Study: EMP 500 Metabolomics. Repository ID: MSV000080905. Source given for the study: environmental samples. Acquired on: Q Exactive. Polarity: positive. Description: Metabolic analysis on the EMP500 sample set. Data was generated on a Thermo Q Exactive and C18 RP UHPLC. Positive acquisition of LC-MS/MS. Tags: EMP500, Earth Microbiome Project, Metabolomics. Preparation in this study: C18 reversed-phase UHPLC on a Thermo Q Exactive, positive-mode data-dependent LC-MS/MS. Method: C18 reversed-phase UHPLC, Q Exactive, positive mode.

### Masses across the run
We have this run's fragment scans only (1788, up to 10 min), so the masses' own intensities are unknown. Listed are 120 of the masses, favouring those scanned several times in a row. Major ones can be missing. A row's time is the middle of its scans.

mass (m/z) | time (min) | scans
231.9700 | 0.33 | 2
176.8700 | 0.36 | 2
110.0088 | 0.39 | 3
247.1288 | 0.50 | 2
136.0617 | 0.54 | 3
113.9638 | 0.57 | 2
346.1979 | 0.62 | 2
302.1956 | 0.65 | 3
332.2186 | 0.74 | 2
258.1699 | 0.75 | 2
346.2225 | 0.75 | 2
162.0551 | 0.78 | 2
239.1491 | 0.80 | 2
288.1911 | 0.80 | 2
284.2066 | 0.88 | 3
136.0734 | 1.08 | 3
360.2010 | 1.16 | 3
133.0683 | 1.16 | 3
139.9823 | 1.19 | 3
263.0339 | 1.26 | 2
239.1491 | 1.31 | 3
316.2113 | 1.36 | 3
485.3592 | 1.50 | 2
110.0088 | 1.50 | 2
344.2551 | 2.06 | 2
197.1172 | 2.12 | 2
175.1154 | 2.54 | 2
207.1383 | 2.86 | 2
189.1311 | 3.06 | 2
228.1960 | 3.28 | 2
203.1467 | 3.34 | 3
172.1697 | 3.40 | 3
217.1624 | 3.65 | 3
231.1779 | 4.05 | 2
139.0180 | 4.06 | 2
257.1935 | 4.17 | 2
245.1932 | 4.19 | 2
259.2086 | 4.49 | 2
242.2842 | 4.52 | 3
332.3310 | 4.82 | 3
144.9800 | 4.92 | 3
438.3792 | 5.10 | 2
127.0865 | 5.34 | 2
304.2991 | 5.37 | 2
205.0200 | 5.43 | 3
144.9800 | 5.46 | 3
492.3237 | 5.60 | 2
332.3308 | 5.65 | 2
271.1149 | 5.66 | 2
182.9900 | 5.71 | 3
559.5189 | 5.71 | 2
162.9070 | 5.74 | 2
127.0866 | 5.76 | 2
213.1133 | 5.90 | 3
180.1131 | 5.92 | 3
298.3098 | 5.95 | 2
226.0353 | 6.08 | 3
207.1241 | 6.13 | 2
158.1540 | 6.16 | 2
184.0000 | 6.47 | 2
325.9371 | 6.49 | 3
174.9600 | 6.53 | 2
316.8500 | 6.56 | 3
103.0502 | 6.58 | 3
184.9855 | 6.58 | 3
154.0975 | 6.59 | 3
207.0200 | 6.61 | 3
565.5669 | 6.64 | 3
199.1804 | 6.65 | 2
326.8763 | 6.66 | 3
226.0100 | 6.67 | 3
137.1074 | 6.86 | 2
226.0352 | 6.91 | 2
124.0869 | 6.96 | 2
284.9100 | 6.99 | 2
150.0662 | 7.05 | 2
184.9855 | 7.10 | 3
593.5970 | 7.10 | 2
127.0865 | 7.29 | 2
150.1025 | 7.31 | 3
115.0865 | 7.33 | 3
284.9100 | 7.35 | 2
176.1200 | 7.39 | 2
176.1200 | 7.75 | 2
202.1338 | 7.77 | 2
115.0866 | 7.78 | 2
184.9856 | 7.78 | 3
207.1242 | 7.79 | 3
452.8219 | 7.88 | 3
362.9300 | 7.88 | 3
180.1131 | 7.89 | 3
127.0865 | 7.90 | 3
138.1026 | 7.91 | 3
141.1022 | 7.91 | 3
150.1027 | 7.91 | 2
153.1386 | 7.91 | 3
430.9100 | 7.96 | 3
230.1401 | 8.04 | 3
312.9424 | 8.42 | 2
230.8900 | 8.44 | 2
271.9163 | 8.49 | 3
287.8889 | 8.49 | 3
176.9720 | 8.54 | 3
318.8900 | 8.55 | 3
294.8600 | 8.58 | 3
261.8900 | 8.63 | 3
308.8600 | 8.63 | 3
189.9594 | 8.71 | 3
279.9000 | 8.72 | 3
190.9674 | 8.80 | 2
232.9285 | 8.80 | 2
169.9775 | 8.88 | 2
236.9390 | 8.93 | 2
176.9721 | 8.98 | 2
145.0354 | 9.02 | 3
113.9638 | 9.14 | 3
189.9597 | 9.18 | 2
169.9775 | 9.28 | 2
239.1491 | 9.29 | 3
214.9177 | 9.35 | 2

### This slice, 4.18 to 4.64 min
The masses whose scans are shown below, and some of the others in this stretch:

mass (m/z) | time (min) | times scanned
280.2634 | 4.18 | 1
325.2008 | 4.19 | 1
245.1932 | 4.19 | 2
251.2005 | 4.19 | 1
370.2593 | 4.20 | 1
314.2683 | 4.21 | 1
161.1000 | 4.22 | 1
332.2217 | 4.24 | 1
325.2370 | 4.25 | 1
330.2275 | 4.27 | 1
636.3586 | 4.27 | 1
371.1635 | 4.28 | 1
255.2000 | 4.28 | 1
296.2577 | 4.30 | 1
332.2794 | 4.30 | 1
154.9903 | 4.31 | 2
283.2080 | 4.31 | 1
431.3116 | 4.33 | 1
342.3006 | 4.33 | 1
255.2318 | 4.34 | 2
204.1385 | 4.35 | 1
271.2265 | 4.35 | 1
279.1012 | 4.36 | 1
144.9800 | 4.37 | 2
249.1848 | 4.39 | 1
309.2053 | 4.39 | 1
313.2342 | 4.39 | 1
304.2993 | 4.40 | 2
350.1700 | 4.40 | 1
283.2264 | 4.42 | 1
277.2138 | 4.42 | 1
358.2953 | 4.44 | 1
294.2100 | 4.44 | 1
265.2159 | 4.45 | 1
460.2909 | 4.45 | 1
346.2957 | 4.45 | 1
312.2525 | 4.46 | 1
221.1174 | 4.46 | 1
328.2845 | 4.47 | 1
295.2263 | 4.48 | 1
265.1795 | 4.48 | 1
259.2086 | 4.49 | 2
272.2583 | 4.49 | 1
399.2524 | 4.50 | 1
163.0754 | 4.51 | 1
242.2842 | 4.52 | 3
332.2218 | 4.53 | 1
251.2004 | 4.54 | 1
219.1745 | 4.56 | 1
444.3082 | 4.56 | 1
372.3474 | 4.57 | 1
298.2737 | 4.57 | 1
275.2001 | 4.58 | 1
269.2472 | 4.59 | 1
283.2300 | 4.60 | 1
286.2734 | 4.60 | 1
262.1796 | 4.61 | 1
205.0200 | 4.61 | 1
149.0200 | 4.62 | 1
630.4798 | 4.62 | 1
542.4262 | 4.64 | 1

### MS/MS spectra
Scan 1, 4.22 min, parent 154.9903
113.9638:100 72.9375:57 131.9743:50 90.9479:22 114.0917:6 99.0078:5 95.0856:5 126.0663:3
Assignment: Likely inorganic or metal-containing ion.

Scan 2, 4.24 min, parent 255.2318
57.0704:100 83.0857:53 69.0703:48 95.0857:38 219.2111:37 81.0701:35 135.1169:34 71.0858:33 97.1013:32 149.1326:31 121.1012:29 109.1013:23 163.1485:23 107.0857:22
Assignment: Ion formula C16H31O2+; adduct and structure open. Likely class: Fatty Acyls.
Annotated peaks:
57.0704 C4H9+
69.0703 C5H9+
71.0858 C5H11+
81.0701 C6H9+
83.0857 C6H11+
95.0857 C7H11+
97.1013 C7H13+
107.0857 C8H11+
109.1013 C8H13+
121.1012 C9H13+
135.1169 C10H15+
219.2111 C16H27+ (loss of 2 H2O)

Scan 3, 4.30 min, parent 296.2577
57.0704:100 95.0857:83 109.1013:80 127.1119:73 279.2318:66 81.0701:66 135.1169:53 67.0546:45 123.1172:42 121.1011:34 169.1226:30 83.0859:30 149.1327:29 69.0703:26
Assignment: Ion formula C18H34NO2+; adduct and structure open.
Annotated peaks:
57.0704 C4H9+
67.0546 C5H7+
69.0703 C5H9+
81.0701 C6H9+
83.0859 C6H11+
95.0857 C7H11+
109.1013 C8H13+
121.1011 C9H13+
123.1172 C9H15+
127.1119 C8H15O+
135.1169 C10H15+
149.1327 C11H17+
169.1226 C10H17O2+
279.2318 C18H31O2+ (loss of NH3)

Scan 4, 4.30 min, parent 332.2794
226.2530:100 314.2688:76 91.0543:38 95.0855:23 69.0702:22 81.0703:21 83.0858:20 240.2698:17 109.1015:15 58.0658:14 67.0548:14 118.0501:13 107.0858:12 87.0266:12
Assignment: Best ion formula, uncertain: C18H38NO4+.
Annotated peaks:
58.0658 C3H8N+
67.0548 C5H7+
69.0702 C5H9+
81.0703 C6H9+
83.0858 C6H11+
91.0543 C7H7+
95.0855 C7H11+
107.0858 C8H11+
109.1015 C8H13+
118.0501 C4H8NO3+
226.2530 C15H32N+
240.2698 C16H34N+ (loss of C2H4O4)
314.2688 C18H36NO3+ (loss of H2O)

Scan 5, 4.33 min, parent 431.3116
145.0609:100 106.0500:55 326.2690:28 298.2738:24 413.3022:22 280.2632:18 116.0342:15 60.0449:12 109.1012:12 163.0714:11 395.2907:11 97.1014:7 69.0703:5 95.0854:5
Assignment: C22H43N2O6+; most likely C22H42N2O6 as [M+H]+. No structure assigned. Likely class: Carboxylic acids and derivatives.
Annotated peaks:
60.0449 C2H6NO+
69.0703 C5H9+
95.0854 C7H11+
97.1014 C7H13+
106.0500 C3H8NO3+
109.1012 C8H13+
116.0342 C4H6NO3+
145.0609 C5H9N2O3+
163.0714 C5H11N2O4+
280.2632 C18H34NO+
298.2738 C18H36NO2+
326.2690 C19H36NO3+
395.2907 C22H39N2O4+ (loss of 2 H2O)
413.3022 C22H41N2O5+ (loss of H2O)

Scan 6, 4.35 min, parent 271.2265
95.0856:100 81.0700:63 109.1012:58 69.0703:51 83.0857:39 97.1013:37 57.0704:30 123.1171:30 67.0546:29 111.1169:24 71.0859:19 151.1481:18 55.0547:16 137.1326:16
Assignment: Ion formula C16H31O3+; adduct and structure open.
Annotated peaks:
55.0547 C4H7+
57.0704 C4H9+
67.0546 C5H7+
69.0703 C5H9+
71.0859 C5H11+
81.0700 C6H9+
83.0857 C6H11+
95.0856 C7H11+
97.1013 C7H13+
109.1012 C8H13+
111.1169 C8H15+
123.1171 C9H15+
137.1326 C10H17+
151.1481 C11H19+
Possible structures for C16H30O3 [M+H]+ (probability):
9-Oxohexadecanoic acid, CCCCCCCC(=O)CCCCCCCC(=O)O (20%)
10-keto palmitic acid, CCCCCCC(=O)CCCCCCCCC(=O)O (5%)
something else (75%)

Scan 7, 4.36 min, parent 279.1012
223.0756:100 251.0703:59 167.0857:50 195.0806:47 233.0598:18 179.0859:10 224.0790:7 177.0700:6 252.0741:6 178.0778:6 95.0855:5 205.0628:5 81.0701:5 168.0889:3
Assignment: C18H15O3+; most likely C18H14O3 as [M+H]+. No structure assigned.
Annotated peaks:
81.0701 C6H9+
167.0857 C13H11+
177.0700 C14H9+
179.0859 C14H11+
195.0806 C14H11O+ (loss of C4H4O2)
223.0756 C15H11O2+ (loss of C3H4O)
233.0598 C16H9O2+ (loss of C2H6O)
251.0703 C16H11O3+ (loss of C2H4)
Possible structures for C18H14O3 [M+H]+ (probability):
2-ethoxy-3-phenylnaphthalene-1,4-dione, CCOC1=C(c2ccccc2)C(=O)c2ccccc2C1=O (34%)
2-ethoxy-6-phenylnaphthalene-1,4-dione, CCOC1=CC(=O)c2cc(-c3ccccc3)ccc2C1=O (12%)
2-(4-ethoxyphenyl)naphthalene-1,4-dione, CCOc1ccc(C2=CC(=O)c3ccccc3C2=O)cc1 (5%)
2-ethoxy-5-phenylnaphthalene-1,4-dione, CCOC1=CC(=O)c2c(cccc2-c2ccccc2)C1=O (3%)
something else (46%)

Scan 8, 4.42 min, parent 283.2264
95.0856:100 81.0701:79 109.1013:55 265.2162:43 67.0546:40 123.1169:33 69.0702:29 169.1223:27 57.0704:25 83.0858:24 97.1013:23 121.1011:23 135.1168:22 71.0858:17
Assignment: Ion formula C17H31O3+; adduct and structure open.
Annotated peaks:
57.0704 C4H9+
67.0546 C5H7+
69.0702 C5H9+
71.0858 C5H11+
81.0701 C6H9+
83.0858 C6H11+
95.0856 C7H11+
97.1013 C7H13+
109.1013 C8H13+
121.1011 C9H13+
123.1169 C9H15+
135.1168 C10H15+
169.1223 C10H17O2+
265.2162 C17H29O2+ (loss of H2O)

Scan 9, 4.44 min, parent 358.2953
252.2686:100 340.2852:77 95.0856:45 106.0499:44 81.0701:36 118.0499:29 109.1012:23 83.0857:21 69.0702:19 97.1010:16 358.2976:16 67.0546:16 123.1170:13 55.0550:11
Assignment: Ion formula C20H40NO4+; adduct and structure open.
Annotated peaks:
55.0550 C4H7+
67.0546 C5H7+
69.0702 C5H9+
81.0701 C6H9+
83.0857 C6H11+
95.0856 C7H11+
97.1010 C7H13+
106.0499 C3H8NO3+
109.1012 C8H13+
118.0499 C4H8NO3+
123.1170 C9H15+
252.2686 C17H34N+
340.2852 C20H38NO3+ (loss of H2O)
358.2976 C20H40NO4+ (precursor)

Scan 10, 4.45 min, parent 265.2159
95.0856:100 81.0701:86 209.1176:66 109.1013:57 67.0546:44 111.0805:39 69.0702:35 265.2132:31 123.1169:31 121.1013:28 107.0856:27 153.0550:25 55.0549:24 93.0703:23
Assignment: Ion formula C17H29O2+; adduct and structure open.
Annotated peaks:
55.0549 C4H7+
67.0546 C5H7+
69.0702 C5H9+
81.0701 C6H9+
93.0703 C7H9+
95.0856 C7H11+
107.0856 C8H11+
109.1013 C8H13+
111.0805 C7H11O+
121.1013 C9H13+
123.1169 C9H15+

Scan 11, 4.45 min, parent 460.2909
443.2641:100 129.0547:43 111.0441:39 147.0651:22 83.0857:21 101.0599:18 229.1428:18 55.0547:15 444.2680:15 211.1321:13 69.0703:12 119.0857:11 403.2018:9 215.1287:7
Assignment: C23H42NO8+; most likely C23H38O8 as [M+NH4]+. No structure assigned.
Annotated peaks:
55.0547 C4H7+
69.0703 C5H9+
83.0857 C6H11+
101.0599 C5H9O2+
111.0441 C6H7O2+
119.0857 C9H11+
129.0547 C6H9O3+
147.0651 C6H11O4+
211.1321 C12H19O3+
215.1287 C11H19O4+
229.1428 C12H21O4+
443.2641 C23H39O8+ (loss of NH3)
Possible structures for C23H38O8 [M+NH4]+ (probability):
CC1(C)COC(=O)CCCCC(=O)OCCCCCCOC(=O)CCCCC(=O)OC1 (26%)
CC1(C)CCOC(=O)CCCCC(=O)OCC(C)(C)COC(=O)CCCCC(=O)OC1 (in silico) (12%)
something else (62%)

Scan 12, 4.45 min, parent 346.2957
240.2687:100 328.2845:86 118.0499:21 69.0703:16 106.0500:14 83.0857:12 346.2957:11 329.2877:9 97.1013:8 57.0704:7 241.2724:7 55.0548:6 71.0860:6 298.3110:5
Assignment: C19H40NO4+; most likely C19H39NO4 as [M+H]+. No structure assigned.
Annotated peaks:
55.0548 C4H7+
57.0704 C4H9+
69.0703 C5H9+
71.0860 C5H11+
83.0857 C6H11+
97.1013 C7H13+
106.0500 C3H8NO3+
118.0499 C4H8NO3+
240.2687 C16H34N+
328.2845 C19H38NO3+ (loss of H2O)
346.2957 C19H40NO4+ (precursor)

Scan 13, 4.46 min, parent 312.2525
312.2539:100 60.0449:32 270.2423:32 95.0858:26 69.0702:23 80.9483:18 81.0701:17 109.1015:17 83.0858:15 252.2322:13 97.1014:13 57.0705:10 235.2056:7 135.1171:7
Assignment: Ion formula C18H34NO3+; adduct and structure open.
Annotated peaks:
57.0705 C4H9+
60.0449 C2H6NO+
69.0702 C5H9+
81.0701 C6H9+
83.0858 C6H11+
95.0858 C7H11+
97.1014 C7H13+
109.1015 C8H13+
135.1171 C10H15+
235.2056 C16H27O+ (loss of C2H7NO2)
252.2322 C16H30NO+ (loss of C2H4O2)
270.2423 C16H32NO2+ (loss of C2H2O)
312.2539 C18H34NO3+ (precursor)

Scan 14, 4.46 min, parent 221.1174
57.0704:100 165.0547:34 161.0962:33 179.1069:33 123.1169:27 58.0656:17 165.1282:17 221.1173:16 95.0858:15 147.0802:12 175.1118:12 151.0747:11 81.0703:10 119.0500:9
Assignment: Ion formula C13H17O3+; adduct and structure open.
Annotated peaks:
57.0704 C4H9+
81.0703 C6H9+
95.0858 C7H11+
119.0500 C8H7O+
123.1169 C9H15+ (loss of C4H2O3)
147.0802 C10H11O+ (loss of C3H6O2)
151.0747 C9H11O2+ (loss of C4H6O)
161.0962 C11H13O+ (loss of C2H4O2)
165.0547 C9H9O3+ (loss of C4H8)
165.1282 C11H17O+ (loss of C2O2)
175.1118 C12H15O+ (loss of CH2O2)
179.1069 C11H15O2+ (loss of C2H2O)
221.1173 C13H17O3+ (precursor)

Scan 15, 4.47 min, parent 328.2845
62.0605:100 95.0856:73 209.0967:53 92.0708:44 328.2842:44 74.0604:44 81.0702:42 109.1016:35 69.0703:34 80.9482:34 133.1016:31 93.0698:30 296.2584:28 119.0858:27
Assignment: Ion formula C19H38NO3+; adduct and structure open.
Annotated peaks:
62.0605 C2H8NO+
69.0703 C5H9+
74.0604 C3H8NO+
81.0702 C6H9+
92.0708 C3H10NO2+
93.0698 C7H9+
95.0856 C7H11+
109.1016 C8H13+
119.0858 C9H11+
133.1016 C10H13+
296.2584 C18H34NO2+ (loss of CH4O)
328.2842 C19H38NO3+ (precursor)

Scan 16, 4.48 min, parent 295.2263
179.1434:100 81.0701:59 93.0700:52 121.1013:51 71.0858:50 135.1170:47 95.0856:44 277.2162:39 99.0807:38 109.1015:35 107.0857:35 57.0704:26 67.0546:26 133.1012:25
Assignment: Ion formula C18H31O3+; adduct and structure open.
Annotated peaks:
57.0704 C4H9+
67.0546 C5H7+
71.0858 C5H11+
81.0701 C6H9+
93.0700 C7H9+
95.0856 C7H11+
99.0807 C6H11O+
107.0857 C8H11+
109.1015 C8H13+
121.1013 C9H13+
133.1012 C10H13+
135.1170 C10H15+
179.1434 C12H19O+
277.2162 C18H29O2+ (loss of H2O)

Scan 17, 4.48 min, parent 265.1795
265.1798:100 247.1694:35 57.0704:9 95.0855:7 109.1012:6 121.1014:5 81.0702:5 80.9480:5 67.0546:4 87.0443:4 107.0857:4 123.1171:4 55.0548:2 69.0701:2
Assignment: C16H25O3+; most likely C16H24O3 as [M+H]+. No structure assigned.
Annotated peaks:
55.0548 C4H7+
57.0704 C4H9+
67.0546 C5H7+
69.0701 C5H9+
81.0702 C6H9+
87.0443 C4H7O2+
95.0855 C7H11+
107.0857 C8H11+
109.1012 C8H13+
121.1014 C9H13+
123.1171 C9H15+
247.1694 C16H23O2+ (loss of H2O)
265.1798 C16H25O3+ (precursor)

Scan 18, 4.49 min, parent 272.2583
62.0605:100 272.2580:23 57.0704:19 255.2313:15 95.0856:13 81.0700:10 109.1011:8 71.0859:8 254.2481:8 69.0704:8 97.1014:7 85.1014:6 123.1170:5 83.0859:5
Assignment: NAE 14:0, C16H33NO2, [M+H]+; N-acylethanolamine by its class-specific fragments.
Annotated peaks:
57.0704 C4H9+
62.0605 C2H8NO+
69.0704 C5H9+
71.0859 C5H11+
81.0700 C6H9+
83.0859 C6H11+
85.1014 C6H13+
95.0856 C7H11+
97.1014 C7H13+
109.1011 C8H13+
123.1170 C9H15+
254.2481 C16H32NO+ (loss of H2O)
255.2313 C16H31O2+ (loss of NH3)
272.2580 C16H34NO2+ (precursor)

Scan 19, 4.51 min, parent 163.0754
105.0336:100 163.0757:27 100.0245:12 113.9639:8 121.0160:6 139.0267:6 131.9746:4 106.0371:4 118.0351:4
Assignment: Ion formula C10H11O2+; adduct and structure open.
Annotated peaks:
105.0336 C7H5O+ (loss of C3H6O)
163.0757 C10H11O2+ (precursor)
Possible structures (probability):
3-hydroxypropyl benzoate, O=C(OCCCO)c1ccccc1 as [M+H-H2O]+ (5%)
Benzoylacetone, CC(=O)CC(=O)c1ccccc1 as [M+H]+ (5%)
Allyl benzoate, C=CCOC(=O)c1ccccc1 as [M+H]+ (4%)
something else (86%)

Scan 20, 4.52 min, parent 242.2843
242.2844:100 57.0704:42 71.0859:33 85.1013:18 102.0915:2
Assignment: Ion formula C16H36N+; adduct and structure open.
Annotated peaks:
57.0704 C4H9+
71.0859 C5H11+
85.1013 C6H13+
242.2844 C16H36N+ (precursor)

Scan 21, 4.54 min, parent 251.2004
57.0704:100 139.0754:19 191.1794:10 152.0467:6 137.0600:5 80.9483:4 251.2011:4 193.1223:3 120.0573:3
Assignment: Ion formula C16H27O2+; adduct and structure open.
Annotated peaks:
57.0704 C4H9+
137.0600 C8H9O2+
139.0754 C8H11O2+
191.1794 C14H23+ (loss of C2H4O2)
251.2011 C16H27O2+ (precursor)

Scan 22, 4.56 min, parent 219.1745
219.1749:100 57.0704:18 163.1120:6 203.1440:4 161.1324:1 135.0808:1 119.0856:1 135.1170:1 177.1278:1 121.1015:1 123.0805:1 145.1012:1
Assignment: Ion formula C15H23O+; adduct and structure open.
Annotated peaks:
57.0704 C4H9+
119.0856 C9H11+
135.0808 C9H11O+ (loss of C6H12)
135.1170 C10H15+ (loss of C5H8O)
161.1324 C12H17+ (loss of C3H6O)
163.1120 C11H15O+ (loss of C4H8)
177.1278 C12H17O+ (loss of C3H6)
203.1440 C14H19O+ (loss of CH4)
219.1749 C15H23O+ (precursor)

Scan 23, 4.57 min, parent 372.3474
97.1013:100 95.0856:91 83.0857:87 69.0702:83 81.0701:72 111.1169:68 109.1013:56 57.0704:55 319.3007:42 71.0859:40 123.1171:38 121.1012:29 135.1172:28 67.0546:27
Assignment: Ion formula C22H46NO3+; adduct and structure open.
Annotated peaks:
57.0704 C4H9+
67.0546 C5H7+
69.0702 C5H9+
71.0859 C5H11+
81.0701 C6H9+
83.0857 C6H11+
95.0856 C7H11+
97.1013 C7H13+
109.1013 C8H13+
111.1169 C8H15+
121.1012 C9H13+
123.1171 C9H15+
135.1172 C10H15+
319.3007 C22H39O+ (loss of 2 H2O + NH3)

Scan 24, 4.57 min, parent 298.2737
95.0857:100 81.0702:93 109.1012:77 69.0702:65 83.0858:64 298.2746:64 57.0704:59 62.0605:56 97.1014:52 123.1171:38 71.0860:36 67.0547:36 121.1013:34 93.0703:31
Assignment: Fragments are those of a N-acylethanolamine. Mass fits NAE 16:1, C18H35NO2, as [M+H]+.
Annotated peaks:
57.0704 C4H9+
62.0605 C2H8NO+
67.0547 C5H7+
69.0702 C5H9+
71.0860 C5H11+
81.0702 C6H9+
83.0858 C6H11+
93.0703 C7H9+
95.0857 C7H11+
97.1014 C7H13+
109.1012 C8H13+
121.1013 C9H13+
123.1171 C9H15+
298.2746 C18H36NO2+ (precursor)

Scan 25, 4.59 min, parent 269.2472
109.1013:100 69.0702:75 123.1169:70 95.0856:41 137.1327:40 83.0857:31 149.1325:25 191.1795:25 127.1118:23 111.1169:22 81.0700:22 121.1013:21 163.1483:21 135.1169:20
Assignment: Ion formula C17H33O2+; adduct and structure open.
Annotated peaks:
69.0702 C5H9+
81.0700 C6H9+
83.0857 C6H11+
95.0856 C7H11+
109.1013 C8H13+
111.1169 C8H15+
121.1013 C9H13+
123.1169 C9H15+
127.1118 C8H15O+
135.1169 C10H15+
137.1327 C10H17+
191.1795 C14H23+

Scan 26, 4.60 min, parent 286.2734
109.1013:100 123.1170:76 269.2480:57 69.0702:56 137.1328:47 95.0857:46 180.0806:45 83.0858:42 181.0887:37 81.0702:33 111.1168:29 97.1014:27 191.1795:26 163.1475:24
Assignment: C17H36NO2+; most likely C17H32O2 as [M+NH4]+. No structure assigned.
Annotated peaks:
69.0702 C5H9+
81.0702 C6H9+
83.0858 C6H11+
95.0857 C7H11+
97.1014 C7H13+
109.1013 C8H13+
111.1168 C8H15+
123.1170 C9H15+
137.1328 C10H17+
191.1795 C14H23+
269.2480 C17H33O2+ (loss of NH3)

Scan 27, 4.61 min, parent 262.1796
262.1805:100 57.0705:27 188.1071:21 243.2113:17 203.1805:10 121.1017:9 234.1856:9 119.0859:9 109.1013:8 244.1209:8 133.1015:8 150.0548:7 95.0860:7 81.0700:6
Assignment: Ion formula C16H24NO2+; adduct and structure open.
Annotated peaks:
57.0705 C4H9+
81.0700 C6H9+
95.0860 C7H11+
109.1013 C8H13+
119.0859 C9H11+
121.1017 C9H13+
133.1015 C10H13+
150.0548 C8H8NO2+
188.1071 C12H14NO+ (loss of C4H10O)
203.1805 C15H23+ (loss of CHNO2)
234.1856 C15H24NO+ (loss of CO)
262.1805 C16H24NO2+ (precursor)

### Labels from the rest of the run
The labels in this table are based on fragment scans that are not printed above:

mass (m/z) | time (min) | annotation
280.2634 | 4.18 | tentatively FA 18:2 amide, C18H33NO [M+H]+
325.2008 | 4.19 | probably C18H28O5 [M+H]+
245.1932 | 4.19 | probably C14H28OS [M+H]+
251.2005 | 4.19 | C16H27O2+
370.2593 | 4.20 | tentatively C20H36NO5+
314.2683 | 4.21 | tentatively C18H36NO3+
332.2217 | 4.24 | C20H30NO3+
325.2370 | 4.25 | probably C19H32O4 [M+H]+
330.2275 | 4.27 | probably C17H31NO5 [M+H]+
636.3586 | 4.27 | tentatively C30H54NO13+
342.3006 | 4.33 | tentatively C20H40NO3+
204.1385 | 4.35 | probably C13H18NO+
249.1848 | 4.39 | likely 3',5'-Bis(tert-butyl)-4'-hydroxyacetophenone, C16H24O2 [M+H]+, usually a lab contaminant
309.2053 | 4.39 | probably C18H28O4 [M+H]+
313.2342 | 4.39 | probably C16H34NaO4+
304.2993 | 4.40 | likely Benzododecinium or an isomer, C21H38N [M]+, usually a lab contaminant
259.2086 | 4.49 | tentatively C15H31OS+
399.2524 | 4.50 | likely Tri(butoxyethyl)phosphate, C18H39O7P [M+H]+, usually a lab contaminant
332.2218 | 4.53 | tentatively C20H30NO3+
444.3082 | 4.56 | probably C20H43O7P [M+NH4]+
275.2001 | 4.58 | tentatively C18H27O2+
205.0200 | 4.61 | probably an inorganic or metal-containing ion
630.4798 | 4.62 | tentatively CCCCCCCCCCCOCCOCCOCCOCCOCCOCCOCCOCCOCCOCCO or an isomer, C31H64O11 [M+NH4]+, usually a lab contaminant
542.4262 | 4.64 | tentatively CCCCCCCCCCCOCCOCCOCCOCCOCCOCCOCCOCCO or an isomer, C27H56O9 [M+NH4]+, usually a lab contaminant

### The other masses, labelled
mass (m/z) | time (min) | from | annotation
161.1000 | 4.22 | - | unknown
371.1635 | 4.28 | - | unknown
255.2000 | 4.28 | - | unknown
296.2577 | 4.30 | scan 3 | C18H34NO2+
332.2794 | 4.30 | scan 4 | tentatively C18H38NO4+
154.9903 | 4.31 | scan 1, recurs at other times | probably an inorganic or metal-containing ion (perhaps background, or a peak's tail)
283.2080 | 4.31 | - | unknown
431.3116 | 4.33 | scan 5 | probably C22H42N2O6 [M+H]+
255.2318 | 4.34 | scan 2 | C16H31O2+
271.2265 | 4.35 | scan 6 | C16H31O3+
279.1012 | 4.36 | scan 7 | probably C18H14O3 [M+H]+
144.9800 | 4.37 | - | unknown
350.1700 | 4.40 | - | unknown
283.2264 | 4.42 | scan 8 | C17H31O3+
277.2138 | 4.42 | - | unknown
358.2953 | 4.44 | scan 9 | C20H40NO4+
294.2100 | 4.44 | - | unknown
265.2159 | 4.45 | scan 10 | C17H29O2+
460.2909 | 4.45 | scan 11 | probably C23H38O8 [M+NH4]+
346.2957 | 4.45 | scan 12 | probably C19H39NO4 [M+H]+
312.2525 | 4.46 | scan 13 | C18H34NO3+
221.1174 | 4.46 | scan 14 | C13H17O3+
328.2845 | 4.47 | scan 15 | C19H38NO3+
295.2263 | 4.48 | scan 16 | C18H31O3+
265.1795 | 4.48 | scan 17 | probably C16H24O3 [M+H]+
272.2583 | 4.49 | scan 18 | NAE 14:0, C16H33NO2 [M+H]+
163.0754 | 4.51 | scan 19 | C10H11O2+
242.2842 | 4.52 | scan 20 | C16H36N+
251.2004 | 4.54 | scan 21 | C16H27O2+
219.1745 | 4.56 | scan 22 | C15H23O+
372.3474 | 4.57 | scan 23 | C22H46NO3+
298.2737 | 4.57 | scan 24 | NAE 16:1, C18H35NO2 [M+H]+
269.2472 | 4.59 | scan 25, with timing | probably [M+H]+ of the molecule that gives 286.2734 (C17H32O2)
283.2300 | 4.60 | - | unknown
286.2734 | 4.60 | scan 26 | probably C17H32O2 [M+NH4]+
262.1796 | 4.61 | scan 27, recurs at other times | C16H24NO2+ (perhaps background, or a peak's tail)
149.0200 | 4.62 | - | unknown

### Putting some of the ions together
- At 4.60 min, 2 masses probably come from one molecule, C17H32O2: 286.2734 [M+NH4]+ and 269.2472 [M+H]+.